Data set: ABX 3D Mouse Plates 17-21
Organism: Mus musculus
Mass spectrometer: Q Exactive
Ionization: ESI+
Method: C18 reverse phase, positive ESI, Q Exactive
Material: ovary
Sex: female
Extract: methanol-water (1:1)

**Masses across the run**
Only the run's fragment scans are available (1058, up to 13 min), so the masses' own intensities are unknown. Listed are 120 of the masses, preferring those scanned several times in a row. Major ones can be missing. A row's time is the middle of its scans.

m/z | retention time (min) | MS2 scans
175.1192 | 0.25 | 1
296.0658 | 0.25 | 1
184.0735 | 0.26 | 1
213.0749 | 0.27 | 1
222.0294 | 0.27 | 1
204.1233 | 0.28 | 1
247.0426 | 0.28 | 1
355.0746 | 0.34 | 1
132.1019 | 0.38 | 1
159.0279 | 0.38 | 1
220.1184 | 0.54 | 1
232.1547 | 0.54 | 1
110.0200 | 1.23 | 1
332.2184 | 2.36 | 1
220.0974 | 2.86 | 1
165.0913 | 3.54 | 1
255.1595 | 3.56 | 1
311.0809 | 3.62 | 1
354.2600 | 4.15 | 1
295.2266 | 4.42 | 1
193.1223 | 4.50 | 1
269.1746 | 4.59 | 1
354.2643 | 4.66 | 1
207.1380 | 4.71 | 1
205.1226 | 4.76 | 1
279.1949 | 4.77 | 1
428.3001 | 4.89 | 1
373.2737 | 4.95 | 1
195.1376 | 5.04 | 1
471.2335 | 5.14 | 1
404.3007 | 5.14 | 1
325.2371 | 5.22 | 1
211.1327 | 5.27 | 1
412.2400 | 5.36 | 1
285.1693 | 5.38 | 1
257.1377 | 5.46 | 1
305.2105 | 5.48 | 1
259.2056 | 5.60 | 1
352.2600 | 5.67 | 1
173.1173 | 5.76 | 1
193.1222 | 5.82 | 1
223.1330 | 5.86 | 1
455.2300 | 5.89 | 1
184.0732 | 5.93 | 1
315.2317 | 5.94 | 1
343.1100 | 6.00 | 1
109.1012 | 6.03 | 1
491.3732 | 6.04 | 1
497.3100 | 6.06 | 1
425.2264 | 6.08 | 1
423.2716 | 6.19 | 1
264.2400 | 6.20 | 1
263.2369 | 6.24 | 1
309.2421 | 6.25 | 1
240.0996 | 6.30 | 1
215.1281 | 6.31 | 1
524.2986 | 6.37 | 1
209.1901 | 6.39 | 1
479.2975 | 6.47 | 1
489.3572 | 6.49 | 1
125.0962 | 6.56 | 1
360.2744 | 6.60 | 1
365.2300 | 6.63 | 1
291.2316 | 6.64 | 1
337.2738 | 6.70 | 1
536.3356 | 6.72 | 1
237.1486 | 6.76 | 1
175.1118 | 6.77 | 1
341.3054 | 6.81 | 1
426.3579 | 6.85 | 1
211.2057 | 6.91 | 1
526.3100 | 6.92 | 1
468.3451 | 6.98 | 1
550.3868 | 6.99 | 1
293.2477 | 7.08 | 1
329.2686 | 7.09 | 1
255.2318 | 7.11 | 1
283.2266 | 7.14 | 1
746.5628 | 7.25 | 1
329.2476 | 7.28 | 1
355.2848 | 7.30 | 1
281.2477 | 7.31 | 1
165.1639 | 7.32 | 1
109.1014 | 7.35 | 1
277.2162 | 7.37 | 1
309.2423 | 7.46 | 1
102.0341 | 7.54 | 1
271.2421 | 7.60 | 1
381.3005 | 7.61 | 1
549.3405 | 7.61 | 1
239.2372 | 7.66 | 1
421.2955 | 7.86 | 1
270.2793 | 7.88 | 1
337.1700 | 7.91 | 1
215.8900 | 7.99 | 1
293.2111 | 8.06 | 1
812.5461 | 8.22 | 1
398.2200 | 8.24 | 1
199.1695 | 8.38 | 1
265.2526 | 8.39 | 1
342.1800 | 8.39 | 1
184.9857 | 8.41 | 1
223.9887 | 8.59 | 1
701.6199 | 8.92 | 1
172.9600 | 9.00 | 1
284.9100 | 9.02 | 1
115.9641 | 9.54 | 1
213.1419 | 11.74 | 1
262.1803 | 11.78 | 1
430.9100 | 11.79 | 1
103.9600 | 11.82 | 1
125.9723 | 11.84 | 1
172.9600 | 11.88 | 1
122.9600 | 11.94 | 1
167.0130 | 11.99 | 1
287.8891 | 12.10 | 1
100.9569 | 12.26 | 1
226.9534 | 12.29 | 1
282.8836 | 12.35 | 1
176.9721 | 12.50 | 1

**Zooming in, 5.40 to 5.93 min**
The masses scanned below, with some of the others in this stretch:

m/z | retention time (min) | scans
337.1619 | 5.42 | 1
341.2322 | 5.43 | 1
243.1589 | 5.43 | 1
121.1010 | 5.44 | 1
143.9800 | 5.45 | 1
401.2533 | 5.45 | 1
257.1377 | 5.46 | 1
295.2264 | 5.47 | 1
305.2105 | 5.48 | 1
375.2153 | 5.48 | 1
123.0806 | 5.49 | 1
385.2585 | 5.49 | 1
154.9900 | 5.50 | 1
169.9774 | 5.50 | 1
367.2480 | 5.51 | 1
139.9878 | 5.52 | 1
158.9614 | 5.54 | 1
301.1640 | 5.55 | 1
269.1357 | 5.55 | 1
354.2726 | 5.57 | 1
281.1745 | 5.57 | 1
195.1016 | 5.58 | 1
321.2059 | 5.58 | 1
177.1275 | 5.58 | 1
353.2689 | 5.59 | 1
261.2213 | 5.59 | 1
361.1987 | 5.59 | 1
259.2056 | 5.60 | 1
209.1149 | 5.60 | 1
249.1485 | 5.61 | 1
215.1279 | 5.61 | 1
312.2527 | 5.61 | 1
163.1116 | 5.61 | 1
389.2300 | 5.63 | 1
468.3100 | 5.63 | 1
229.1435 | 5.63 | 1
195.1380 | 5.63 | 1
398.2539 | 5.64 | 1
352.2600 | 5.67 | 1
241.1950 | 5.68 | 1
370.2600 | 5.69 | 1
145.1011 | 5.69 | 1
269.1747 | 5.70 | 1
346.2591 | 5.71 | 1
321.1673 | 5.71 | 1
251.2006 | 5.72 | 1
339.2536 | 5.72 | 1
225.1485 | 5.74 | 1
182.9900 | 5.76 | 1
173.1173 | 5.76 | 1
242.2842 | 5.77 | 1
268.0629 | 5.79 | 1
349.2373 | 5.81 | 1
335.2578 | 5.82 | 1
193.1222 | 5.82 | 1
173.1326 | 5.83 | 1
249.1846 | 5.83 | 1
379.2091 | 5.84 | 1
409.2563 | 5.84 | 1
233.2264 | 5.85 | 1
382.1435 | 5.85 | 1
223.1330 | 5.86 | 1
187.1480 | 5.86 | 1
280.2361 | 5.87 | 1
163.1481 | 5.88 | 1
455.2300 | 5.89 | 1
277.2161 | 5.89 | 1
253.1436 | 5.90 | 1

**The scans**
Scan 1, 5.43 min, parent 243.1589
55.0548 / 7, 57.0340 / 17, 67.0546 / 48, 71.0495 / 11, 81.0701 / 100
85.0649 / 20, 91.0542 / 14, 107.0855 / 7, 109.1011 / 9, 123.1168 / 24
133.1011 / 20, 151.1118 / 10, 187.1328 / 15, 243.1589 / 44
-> Ion formula C13H23O4+; adduct and structure open. (p = 1.00).
Peak assignments:
- m/z 55.0548 C4H7+
- m/z 57.0340 C3H5O+
- m/z 67.0546 C5H7+
- m/z 71.0495 C4H7O+
- m/z 81.0701 C6H9+
- m/z 85.0649 C5H9O+
- m/z 91.0542 C7H7+
- m/z 107.0855 C8H11+
- m/z 109.1011 C8H13+
- m/z 123.1168 C9H15+
- m/z 133.1011 C10H13+
- m/z 151.1118 C10H15O+ (C3H8O3 lost)
- m/z 187.1328 C10H19O3+ (C3H4O lost)
- m/z 243.1589 C13H23O4+ (precursor)

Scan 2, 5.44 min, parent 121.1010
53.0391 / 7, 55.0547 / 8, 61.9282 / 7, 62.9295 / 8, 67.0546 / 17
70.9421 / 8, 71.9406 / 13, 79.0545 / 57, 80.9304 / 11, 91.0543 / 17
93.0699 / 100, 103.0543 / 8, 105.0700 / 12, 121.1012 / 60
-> Ion formula C9H13+; adduct and structure open. (p = 1.00).
Peak assignments:
- m/z 53.0391 C4H5+ (C5H8 lost)
- m/z 55.0547 C4H7+ (C5H6 lost)
- m/z 67.0546 C5H7+ (C4H6 lost)
- m/z 79.0545 C6H7+ (C3H6 lost)
- m/z 91.0543 C7H7+ (C2H6 lost)
- m/z 93.0699 C7H9+ (C2H4 lost)
- m/z 105.0700 C8H9+ (CH4 lost)
- m/z 121.1012 C9H13+ (precursor)

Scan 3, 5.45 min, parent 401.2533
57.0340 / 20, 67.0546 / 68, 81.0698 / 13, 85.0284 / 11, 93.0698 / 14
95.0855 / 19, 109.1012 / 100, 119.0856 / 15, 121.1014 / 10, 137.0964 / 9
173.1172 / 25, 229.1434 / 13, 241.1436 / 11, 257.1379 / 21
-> C21H37O7+; most likely C21H36O7 as [M+H]+. No structure assigned. (p = 0.78).
Peak assignments:
- m/z 57.0340 C3H5O+
- m/z 67.0546 C5H7+
- m/z 81.0698 C6H9+
- m/z 85.0284 C4H5O2+
- m/z 93.0698 C7H9+
- m/z 95.0855 C7H11+
- m/z 109.1012 C8H13+
- m/z 119.0856 C9H11+
- m/z 121.1014 C9H13+
- m/z 137.0964 C9H13O+
- m/z 173.1172 C9H17O3+
- m/z 229.1434 C12H21O4+
- m/z 241.1436 C13H21O4+
- m/z 257.1379 C13H21O5+

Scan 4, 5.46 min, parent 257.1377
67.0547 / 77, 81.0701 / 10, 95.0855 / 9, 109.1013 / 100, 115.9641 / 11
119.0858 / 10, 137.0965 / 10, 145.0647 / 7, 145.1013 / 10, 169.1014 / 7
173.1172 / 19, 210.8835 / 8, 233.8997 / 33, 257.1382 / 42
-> Low-mass fragments fit 173.1172 C9H17O3+, 169.1014 C13H13+, 145.1013 C11H13+, 137.0965 C9H13O+, 119.0858 C9H11+, 109.1013 C8H13+, 95.0855 C7H11+, 81.0701 C6H9+, 67.0547 C5H7+.

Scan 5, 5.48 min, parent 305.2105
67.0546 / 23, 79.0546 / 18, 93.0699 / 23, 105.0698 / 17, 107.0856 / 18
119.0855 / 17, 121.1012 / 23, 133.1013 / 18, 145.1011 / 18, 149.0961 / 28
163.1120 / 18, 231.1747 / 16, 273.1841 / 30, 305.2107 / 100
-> Ion formula C19H29O3+; adduct and structure open. (p = 0.99).
Peak assignments:
- m/z 67.0546 C5H7+
- m/z 79.0546 C6H7+
- m/z 93.0699 C7H9+
- m/z 105.0698 C8H9+
- m/z 107.0856 C8H11+
- m/z 119.0855 C9H11+
- m/z 121.1012 C9H13+
- m/z 133.1013 C10H13+
- m/z 145.1011 C11H13+
- m/z 149.0961 C10H13O+
- m/z 163.1120 C11H15O+
- m/z 231.1747 C16H23O+ (C3H6O2 lost)
- m/z 305.2107 C19H29O3+ (precursor)

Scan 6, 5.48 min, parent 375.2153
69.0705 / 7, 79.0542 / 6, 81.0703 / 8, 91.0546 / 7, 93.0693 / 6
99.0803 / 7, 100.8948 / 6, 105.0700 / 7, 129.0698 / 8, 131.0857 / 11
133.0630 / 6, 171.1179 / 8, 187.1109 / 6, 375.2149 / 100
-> Ion formula C20H32NaO5+; adduct and structure open. This scan alone may not settle the call. (p = 0.91).
Chance of each structure for C20H32O5 [M+Na]+:
- Thromboxane A2, CCCCCC(O)C=CC1OC2CC(O2)C1CC=CCCCC(=O)O: 0.21
- Levuglandin D2, CCCCCC(O)C=CC(C(C)=O)C(C=O)CC=CCCCC(=O)O: 0.03
- CCCCCC=CC=CC1CC(C(O)CC=CCCCC(=O)O)OO1: 0.03
- other: 0.73
Peak assignments:
- m/z 69.0705 C5H9+
- m/z 79.0542 C6H7+
- m/z 81.0703 C6H9+
- m/z 91.0546 C7H7+
- m/z 93.0693 C7H9+
- m/z 99.0803 C6H11O+
- m/z 105.0700 C8H9+
- m/z 129.0698 C10H9+
- m/z 131.0857 C10H11+
- m/z 133.0630 C7H10NaO+
- m/z 171.1179 C13H15+
- m/z 187.1109 C13H15O+
- m/z 375.2149 C20H32NaO5+ (precursor)

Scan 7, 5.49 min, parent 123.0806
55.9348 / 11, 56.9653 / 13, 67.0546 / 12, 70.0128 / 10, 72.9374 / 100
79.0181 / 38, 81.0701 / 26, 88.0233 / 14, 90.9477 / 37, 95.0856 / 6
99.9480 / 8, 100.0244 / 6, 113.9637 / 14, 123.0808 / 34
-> C8H11O+; most likely C8H10O as [M+H]+. No structure assigned. Much of the strong signal is not assigned to this ion.

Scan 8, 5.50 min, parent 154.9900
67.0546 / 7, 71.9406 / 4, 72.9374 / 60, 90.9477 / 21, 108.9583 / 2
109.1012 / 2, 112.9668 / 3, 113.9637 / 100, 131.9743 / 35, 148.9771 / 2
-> Likely inorganic or metal-containing ion. (p = 0.80)

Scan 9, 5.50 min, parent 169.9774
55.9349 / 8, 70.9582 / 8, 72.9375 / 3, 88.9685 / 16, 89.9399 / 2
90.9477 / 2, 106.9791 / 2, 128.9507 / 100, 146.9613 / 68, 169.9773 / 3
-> Likely inorganic or metal-containing ion. (p = 0.80)

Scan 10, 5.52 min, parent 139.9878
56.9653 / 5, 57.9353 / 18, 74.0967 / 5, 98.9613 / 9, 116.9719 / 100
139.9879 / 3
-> Likely inorganic or metal-containing ion. This scan alone may not settle the call. (p = 0.78)

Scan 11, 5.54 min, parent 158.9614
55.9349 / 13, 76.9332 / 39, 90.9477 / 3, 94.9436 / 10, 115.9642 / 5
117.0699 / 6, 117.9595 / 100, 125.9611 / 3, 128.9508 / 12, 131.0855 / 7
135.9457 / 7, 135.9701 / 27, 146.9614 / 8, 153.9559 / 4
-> Likely salt cluster ion. (p = 0.80)

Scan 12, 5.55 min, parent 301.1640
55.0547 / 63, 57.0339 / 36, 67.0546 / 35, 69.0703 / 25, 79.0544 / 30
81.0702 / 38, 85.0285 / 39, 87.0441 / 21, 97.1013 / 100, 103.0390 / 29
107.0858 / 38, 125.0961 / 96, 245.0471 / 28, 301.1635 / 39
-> C15H25O6+; most likely C15H24O6 as [M+H]+. No structure assigned. This scan alone may not settle the call. (p = 0.73).
Chance of each structure for C15H24O6 [M+H]+:
- bis(oxiran-2-ylmethyl) nonanedioate, O=C(CCCCCCCC(=O)OCC1CO1)OCC1CO1: 0.41
- other: 0.59
Peak assignments:
- m/z 55.0547 C4H7+
- m/z 57.0339 C3H5O+
- m/z 67.0546 C5H7+
- m/z 69.0703 C5H9+
- m/z 79.0544 C6H7+
- m/z 81.0702 C6H9+
- m/z 85.0285 C4H5O2+
- m/z 87.0441 C4H7O2+
- m/z 97.1013 C7H13+
- m/z 103.0390 C4H7O3+
- m/z 107.0858 C8H11+
- m/z 125.0961 C8H13O+
- m/z 301.1635 C15H25O6+ (precursor)

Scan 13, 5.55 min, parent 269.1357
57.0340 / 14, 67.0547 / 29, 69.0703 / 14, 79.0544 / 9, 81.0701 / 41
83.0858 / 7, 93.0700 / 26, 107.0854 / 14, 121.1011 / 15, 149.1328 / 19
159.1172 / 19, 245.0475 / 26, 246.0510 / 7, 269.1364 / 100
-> Ion formula probably C12H22NaO5+. This ion alone may not settle the call. (p = 0.84).
Peak assignments:
- m/z 57.0340 C3H5O+
- m/z 67.0547 C5H7+
- m/z 69.0703 C5H9+
- m/z 79.0544 C6H7+
- m/z 81.0701 C6H9+
- m/z 83.0858 C6H11+
- m/z 93.0700 C7H9+
- m/z 107.0854 C8H11+
- m/z 121.1011 C9H13+
- m/z 149.1328 C11H17+
- m/z 269.1364 C12H22NaO5+ (precursor)

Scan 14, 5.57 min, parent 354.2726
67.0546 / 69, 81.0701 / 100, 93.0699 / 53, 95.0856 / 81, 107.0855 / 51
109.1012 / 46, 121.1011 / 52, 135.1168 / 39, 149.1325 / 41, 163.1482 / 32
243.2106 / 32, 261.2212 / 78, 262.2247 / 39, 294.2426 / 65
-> Low-mass fragments fit 149.1325 C11H17+, 135.1168 C10H15+, 121.1011 C9H13+, 109.1012 C8H13+, 107.0855 C8H11+, 95.0856 C7H11+, 93.0699 C7H9+, 81.0701 C6H9+, 67.0546 C5H7+.

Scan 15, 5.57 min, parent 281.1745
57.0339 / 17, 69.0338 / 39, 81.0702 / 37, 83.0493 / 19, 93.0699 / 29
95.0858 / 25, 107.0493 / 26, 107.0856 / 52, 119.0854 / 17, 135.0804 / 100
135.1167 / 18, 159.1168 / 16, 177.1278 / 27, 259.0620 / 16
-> Ion formula probably C16H25O4+. (p = 0.71).
Chance of each structure for C16H24O4 [M+H]+:
- CC1CCCC=CC2CC(O)CC2C(O)C=CC(=O)O1: 0.12
- other: 0.88
Peak assignments:
- m/z 57.0339 C3H5O+
- m/z 69.0338 C4H5O+
- m/z 81.0702 C6H9+
- m/z 83.0493 C5H7O+
- m/z 93.0699 C7H9+
- m/z 95.0858 C7H11+
- m/z 107.0493 C7H7O+
- m/z 107.0856 C8H11+
- m/z 119.0854 C9H11+
- m/z 135.0804 C9H11O+
- m/z 135.1167 C10H15+
- m/z 159.1168 C12H15+
- m/z 177.1278 C12H17O+

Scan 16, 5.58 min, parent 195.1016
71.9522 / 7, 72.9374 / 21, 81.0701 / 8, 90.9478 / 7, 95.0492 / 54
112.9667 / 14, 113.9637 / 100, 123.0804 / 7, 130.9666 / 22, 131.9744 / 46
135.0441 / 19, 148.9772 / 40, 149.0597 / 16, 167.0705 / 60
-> C11H15O3+; most likely C11H14O3 as [M+H]+. No structure assigned. Much of the strong signal is not assigned to this ion.

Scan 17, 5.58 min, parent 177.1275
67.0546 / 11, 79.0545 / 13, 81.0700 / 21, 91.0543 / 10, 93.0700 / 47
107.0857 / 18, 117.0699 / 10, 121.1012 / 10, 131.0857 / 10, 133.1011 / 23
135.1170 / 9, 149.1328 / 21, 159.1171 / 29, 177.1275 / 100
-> Ion formula C12H17O+; adduct and structure open. (p = 1.00).
Peak assignments:
- m/z 67.0546 C5H7+
- m/z 79.0545 C6H7+ (C6H10O lost)
- m/z 81.0700 C6H9+ (C6H8O lost)
- m/z 91.0543 C7H7+ (C5H10O lost)
- m/z 93.0700 C7H9+ (C5H8O lost)
- m/z 107.0857 C8H11+ (C4H6O lost)
- m/z 117.0699 C9H9+ (C3H8O lost)
- m/z 121.1012 C9H13+ (C3H4O lost)
- m/z 131.0857 C10H11+ (C2H6O lost)
- m/z 133.1011 C10H13+ (C2H4O lost)
- m/z 135.1170 C10H15+ (C2H2O lost)
- m/z 149.1328 C11H17+ (CO lost)
- m/z 159.1171 C12H15+ (H2O lost)
- m/z 177.1275 C12H17O+ (precursor)

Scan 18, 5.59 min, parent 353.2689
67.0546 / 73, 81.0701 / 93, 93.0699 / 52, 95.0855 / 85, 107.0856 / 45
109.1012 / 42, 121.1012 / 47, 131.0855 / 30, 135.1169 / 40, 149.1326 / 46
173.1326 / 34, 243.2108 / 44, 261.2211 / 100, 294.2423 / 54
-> Tentatively the lipid MG 18:3 (C21H36O4, [M+H]+). (p = 0.57).
Peak assignments:
- m/z 67.0546 C5H7+
- m/z 81.0701 C6H9+
- m/z 93.0699 C7H9+
- m/z 95.0855 C7H11+
- m/z 107.0856 C8H11+
- m/z 109.1012 C8H13+
- m/z 121.1012 C9H13+
- m/z 131.0855 C10H11+
- m/z 135.1169 C10H15+
- m/z 149.1326 C11H17+
- m/z 173.1326 C13H17+
- m/z 243.2108 C18H27+
- m/z 261.2211 C18H29O+ (C3H8O3 lost)

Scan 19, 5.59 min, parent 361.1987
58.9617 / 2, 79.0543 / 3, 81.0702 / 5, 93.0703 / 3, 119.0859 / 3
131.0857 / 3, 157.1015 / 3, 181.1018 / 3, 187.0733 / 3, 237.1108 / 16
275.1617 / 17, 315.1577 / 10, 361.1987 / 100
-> Ion formula probably C19H30NaO5+. (p = 0.62).
Chance of each structure for C19H30O5 [M+Na]+:
- Lapiferine, CC=CC(=O)OC1CC2OC2C(O)C2(C)CCC(O)(C(C)C)C12C: 0.10
- CCOC1OC=C(C=C(C)C=O)C(CC2OCC(C)(C)CO2)C1C: 0.05
- other: 0.85
Peak assignments:
- m/z 79.0543 C6H7+
- m/z 81.0702 C6H9+
- m/z 93.0703 C7H9+
- m/z 119.0859 C9H11+
- m/z 131.0857 C10H11+
- m/z 157.1015 C12H13+
- m/z 181.1018 C14H13+
- m/z 187.0733 C10H12NaO2+
- m/z 237.1108 C11H18NaO4+
- m/z 275.1617 C15H24NaO3+ (C4H6O2 lost)
- m/z 315.1577 C17H24NaO4+ (C2H6O lost)
- m/z 361.1987 C19H30NaO5+ (precursor)

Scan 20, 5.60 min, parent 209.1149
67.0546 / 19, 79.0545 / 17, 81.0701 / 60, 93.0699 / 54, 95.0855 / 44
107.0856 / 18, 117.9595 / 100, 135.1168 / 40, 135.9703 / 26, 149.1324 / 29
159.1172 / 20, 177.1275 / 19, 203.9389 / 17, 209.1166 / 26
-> C10H18NaO3+; most likely C10H18O3 as [M+Na]+. No structure assigned. This ion alone may not settle the call. (p = 0.72).
Peak assignments:
- m/z 67.0546 C5H7+
- m/z 79.0545 C6H7+
- m/z 81.0701 C6H9+
- m/z 93.0699 C7H9+
- m/z 95.0855 C7H11+
- m/z 107.0856 C8H11+
- m/z 135.1168 C10H15+
- m/z 209.1166 C10H18NaO3+ (precursor)

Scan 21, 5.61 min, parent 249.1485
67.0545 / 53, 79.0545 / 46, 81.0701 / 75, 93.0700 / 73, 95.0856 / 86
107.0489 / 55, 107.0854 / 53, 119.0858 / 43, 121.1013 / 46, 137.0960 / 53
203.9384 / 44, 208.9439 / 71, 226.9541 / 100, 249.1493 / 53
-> Ion formula probably C15H21O3+. This scan alone may not settle the call. (p = 0.79).
Chance of each structure for C15H20O3 [M+H]+:
- CCCCCC(=O)C=CC1=CCC2OC(=O)CC12: 0.21
- other: 0.79
Peak assignments:
- m/z 67.0545 C5H7+
- m/z 79.0545 C6H7+
- m/z 81.0701 C6H9+
- m/z 93.0700 C7H9+
- m/z 95.0856 C7H11+
- m/z 107.0489 C7H7O+
- m/z 107.0854 C8H11+
- m/z 119.0858 C9H11+
- m/z 121.1013 C9H13+
- m/z 137.0960 C9H13O+
- m/z 249.1493 C15H21O3+ (precursor)

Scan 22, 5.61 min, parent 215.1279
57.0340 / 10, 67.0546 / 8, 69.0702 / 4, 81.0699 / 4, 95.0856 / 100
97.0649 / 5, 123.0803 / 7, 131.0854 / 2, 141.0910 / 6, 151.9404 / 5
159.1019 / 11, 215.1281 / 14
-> C11H19O4+; most likely C11H18O4 as [M+H]+. No structure assigned. (p = 0.88).
Peak assignments:
- m/z 57.0340 C3H5O+
- m/z 67.0546 C5H7+
- m/z 95.0856 C7H11+
- m/z 97.0649 C6H9O+
- m/z 123.0803 C8H11O+ (C3H8O3 lost)
- m/z 141.0910 C8H13O2+ (C3H6O2 lost)
- m/z 159.1019 C8H15O3+ (C3H4O lost)
- m/z 215.1281 C11H19O4+ (precursor)

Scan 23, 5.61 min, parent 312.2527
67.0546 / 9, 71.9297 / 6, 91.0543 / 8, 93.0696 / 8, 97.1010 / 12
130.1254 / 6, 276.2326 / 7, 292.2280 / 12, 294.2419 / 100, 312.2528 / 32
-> C18H34NO3+; most likely C18H33NO3 as [M+H]+. No structure assigned. (p = 0.76).
Peak assignments:
- m/z 67.0546 C5H7+
- m/z 91.0543 C7H7+
- m/z 93.0696 C7H9+
- m/z 97.1010 C7H13+
- m/z 276.2326 C18H30NO+ (2 H2O lost)
- m/z 294.2419 C18H32NO2+ (H2O lost)
- m/z 312.2528 C18H34NO3+ (precursor)

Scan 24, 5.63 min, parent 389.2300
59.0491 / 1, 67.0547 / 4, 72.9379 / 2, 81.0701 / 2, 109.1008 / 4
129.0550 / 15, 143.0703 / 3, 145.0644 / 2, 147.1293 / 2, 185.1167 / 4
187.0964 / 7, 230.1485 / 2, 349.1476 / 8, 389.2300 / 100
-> Ion formula probably C21H34NaO5+. This ion alone may not settle the call. (p = 0.74).
Peak assignments:
- m/z 59.0491 C3H7O+
- m/z 67.0547 C5H7+
- m/z 81.0701 C6H9+
- m/z 109.1008 C8H13+
- m/z 129.0550 C6H9O3+
- m/z 143.0703 C7H11O3+
- m/z 145.0644 C10H9O+
- m/z 185.1167 C10H17O3+
- m/z 187.0964 C9H15O4+
- m/z 389.2300 C21H34NaO5+ (precursor)

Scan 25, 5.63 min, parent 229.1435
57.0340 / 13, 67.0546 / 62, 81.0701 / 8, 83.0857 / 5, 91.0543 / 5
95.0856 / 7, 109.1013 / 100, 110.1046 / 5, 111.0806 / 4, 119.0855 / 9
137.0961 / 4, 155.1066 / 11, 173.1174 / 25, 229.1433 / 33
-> C12H21O4+; most likely C12H20O4 as [M+H]+. No structure assigned. (p = 0.96).
Peak assignments:
- m/z 57.0340 C3H5O+
- m/z 67.0546 C5H7+
- m/z 81.0701 C6H9+
- m/z 83.0857 C6H11+
- m/z 91.0543 C7H7+
- m/z 95.0856 C7H11+
- m/z 109.1013 C8H13+
- m/z 111.0806 C7H11O+
- m/z 119.0855 C9H11+
- m/z 137.0961 C9H13O+ (C3H8O3 lost)
- m/z 155.1066 C9H15O2+ (C3H6O2 lost)
- m/z 173.1174 C9H17O3+ (C3H4O lost)
- m/z 229.1433 C12H21O4+ (precursor)

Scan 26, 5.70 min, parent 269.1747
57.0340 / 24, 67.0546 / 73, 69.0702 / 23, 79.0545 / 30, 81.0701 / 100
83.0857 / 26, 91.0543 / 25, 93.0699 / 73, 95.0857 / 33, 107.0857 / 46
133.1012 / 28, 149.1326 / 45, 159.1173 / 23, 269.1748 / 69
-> Ion formula C15H25O4+; adduct and structure open. (p = 1.00).
Peak assignments:
- m/z 57.0340 C3H5O+
- m/z 67.0546 C5H7+
- m/z 69.0702 C5H9+
- m/z 79.0545 C6H7+
- m/z 81.0701 C6H9+
- m/z 83.0857 C6H11+
- m/z 91.0543 C7H7+
- m/z 93.0699 C7H9+
- m/z 95.0857 C7H11+
- m/z 107.0857 C8H11+
- m/z 133.1012 C10H13+
- m/z 149.1326 C11H17+
- m/z 159.1173 C12H15+
- m/z 269.1748 C15H25O4+ (precursor)

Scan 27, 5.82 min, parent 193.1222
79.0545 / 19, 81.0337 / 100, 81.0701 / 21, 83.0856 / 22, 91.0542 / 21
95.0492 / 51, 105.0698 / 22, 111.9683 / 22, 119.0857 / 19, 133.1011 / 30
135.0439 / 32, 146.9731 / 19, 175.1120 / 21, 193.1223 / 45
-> Ion formula C12H17O2+; adduct and structure open. (p = 0.98).
Peak assignments:
- m/z 79.0545 C6H7+
- m/z 81.0337 C5H5O+
- m/z 81.0701 C6H9+
- m/z 83.0856 C6H11+
- m/z 91.0542 C7H7+
- m/z 95.0492 C6H7O+ (C6H10O lost)
- m/z 105.0698 C8H9+ (C4H8O2 lost)
- m/z 119.0857 C9H11+ (C3H6O2 lost)
- m/z 133.1011 C10H13+ (C2H4O2 lost)
- m/z 135.0439 C8H7O2+ (C4H10 lost)
- m/z 175.1120 C12H15O+ (H2O lost)
- m/z 193.1223 C12H17O2+ (precursor)

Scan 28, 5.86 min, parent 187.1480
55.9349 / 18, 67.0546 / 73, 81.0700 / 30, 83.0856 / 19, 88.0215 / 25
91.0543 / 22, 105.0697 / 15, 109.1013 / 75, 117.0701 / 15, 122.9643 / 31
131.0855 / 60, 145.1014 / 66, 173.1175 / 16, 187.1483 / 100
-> Ion formula C14H19+; adduct and structure open. (p = 0.99).
Peak assignments:
- m/z 67.0546 C5H7+
- m/z 81.0700 C6H9+
- m/z 83.0856 C6H11+
- m/z 91.0543 C7H7+ (C7H12 lost)
- m/z 105.0697 C8H9+ (C6H10 lost)
- m/z 109.1013 C8H13+ (C6H6 lost)
- m/z 117.0701 C9H9+ (C5H10 lost)
- m/z 131.0855 C10H11+ (C4H8 lost)
- m/z 145.1014 C11H13+ (C3H6 lost)
- m/z 187.1483 C14H19+ (precursor)

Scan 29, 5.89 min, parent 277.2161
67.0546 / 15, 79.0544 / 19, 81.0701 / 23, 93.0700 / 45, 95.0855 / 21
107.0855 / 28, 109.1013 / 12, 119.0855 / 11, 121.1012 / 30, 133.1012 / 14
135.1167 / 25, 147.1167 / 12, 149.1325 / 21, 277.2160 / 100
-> Ion formula C18H29O2+; adduct and structure open. (p = 1.00).
Peak assignments:
- m/z 67.0546 C5H7+
- m/z 79.0544 C6H7+
- m/z 81.0701 C6H9+
- m/z 93.0700 C7H9+
- m/z 95.0855 C7H11+
- m/z 107.0855 C8H11+
- m/z 109.1013 C8H13+
- m/z 119.0855 C9H11+
- m/z 121.1012 C9H13+
- m/z 133.1012 C10H13+
- m/z 135.1167 C10H15+
- m/z 147.1167 C11H15+
- m/z 149.1325 C11H17+
- m/z 277.2160 C18H29O2+ (precursor)

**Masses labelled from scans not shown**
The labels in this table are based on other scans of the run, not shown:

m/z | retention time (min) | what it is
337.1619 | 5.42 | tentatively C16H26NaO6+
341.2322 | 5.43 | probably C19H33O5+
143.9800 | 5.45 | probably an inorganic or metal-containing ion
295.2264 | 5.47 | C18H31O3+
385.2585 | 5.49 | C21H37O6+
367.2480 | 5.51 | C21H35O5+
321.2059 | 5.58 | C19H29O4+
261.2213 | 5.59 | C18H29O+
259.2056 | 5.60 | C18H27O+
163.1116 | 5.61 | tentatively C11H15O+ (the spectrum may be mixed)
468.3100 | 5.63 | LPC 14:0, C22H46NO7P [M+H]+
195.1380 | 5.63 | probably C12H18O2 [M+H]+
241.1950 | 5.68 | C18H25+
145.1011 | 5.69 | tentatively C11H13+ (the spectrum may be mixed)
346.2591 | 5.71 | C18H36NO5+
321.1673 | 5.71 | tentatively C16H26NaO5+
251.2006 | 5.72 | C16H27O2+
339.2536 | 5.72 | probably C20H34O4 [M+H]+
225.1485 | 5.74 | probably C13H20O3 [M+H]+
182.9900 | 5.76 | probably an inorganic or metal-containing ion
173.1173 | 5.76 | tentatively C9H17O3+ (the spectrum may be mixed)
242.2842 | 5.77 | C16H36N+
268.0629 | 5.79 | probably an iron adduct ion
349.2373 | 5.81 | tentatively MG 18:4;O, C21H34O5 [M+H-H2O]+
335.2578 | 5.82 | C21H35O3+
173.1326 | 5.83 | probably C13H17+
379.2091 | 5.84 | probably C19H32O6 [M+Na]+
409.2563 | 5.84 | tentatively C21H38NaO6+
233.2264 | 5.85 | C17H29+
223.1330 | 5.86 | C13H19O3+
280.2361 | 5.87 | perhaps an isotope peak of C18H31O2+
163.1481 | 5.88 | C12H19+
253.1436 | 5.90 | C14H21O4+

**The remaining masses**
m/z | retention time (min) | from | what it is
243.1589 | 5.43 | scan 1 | C13H23O4+
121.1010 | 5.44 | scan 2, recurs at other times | C9H13+ (perhaps background, or a peak's tail)
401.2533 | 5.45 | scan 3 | probably C21H36O7 [M+H]+
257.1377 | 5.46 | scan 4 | unlabelled
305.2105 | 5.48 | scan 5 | C19H29O3+
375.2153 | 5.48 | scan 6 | probably C20H32NaO5+
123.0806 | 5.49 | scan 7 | probably C8H10O [M+H]+ (the spectrum may be mixed)
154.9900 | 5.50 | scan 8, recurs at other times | probably an inorganic or metal-containing ion (perhaps background, or a peak's tail)
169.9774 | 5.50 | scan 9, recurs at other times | probably an inorganic or metal-containing ion (perhaps background, or a peak's tail)
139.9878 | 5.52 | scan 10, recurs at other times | probably an inorganic or metal-containing ion (perhaps background, or a peak's tail)
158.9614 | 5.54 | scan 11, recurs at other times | probably a salt cluster ion (perhaps background, or a peak's tail)
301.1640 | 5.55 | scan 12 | probably C15H24O6 [M+H]+
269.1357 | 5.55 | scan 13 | tentatively C12H22NaO5+
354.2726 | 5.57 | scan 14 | unlabelled
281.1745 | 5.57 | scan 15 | tentatively C16H25O4+
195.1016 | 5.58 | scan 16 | probably C11H14O3 [M+H]+ (the spectrum may be mixed)
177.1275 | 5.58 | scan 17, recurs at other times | C12H17O+ (perhaps background, or a peak's tail)
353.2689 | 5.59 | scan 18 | tentatively MG 18:3, C21H36O4 [M+H]+
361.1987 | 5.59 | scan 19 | tentatively C19H30NaO5+
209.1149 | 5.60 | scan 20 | probably C10H18O3 [M+Na]+
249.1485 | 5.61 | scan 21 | tentatively C15H21O3+
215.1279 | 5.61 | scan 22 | probably C11H18O4 [M+H]+
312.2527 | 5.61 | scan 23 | probably C18H33NO3 [M+H]+
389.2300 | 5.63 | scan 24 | tentatively C21H34NaO5+
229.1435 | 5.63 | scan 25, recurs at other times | probably C12H20O4 [M+H]+ (perhaps background, or a peak's tail)
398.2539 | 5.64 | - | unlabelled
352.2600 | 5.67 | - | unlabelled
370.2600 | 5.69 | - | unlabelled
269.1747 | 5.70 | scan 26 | C15H25O4+
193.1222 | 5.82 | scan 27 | C12H17O2+
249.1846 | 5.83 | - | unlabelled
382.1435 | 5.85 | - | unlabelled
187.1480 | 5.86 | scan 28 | C14H19+
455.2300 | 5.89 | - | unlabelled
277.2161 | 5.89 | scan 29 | C18H29O2+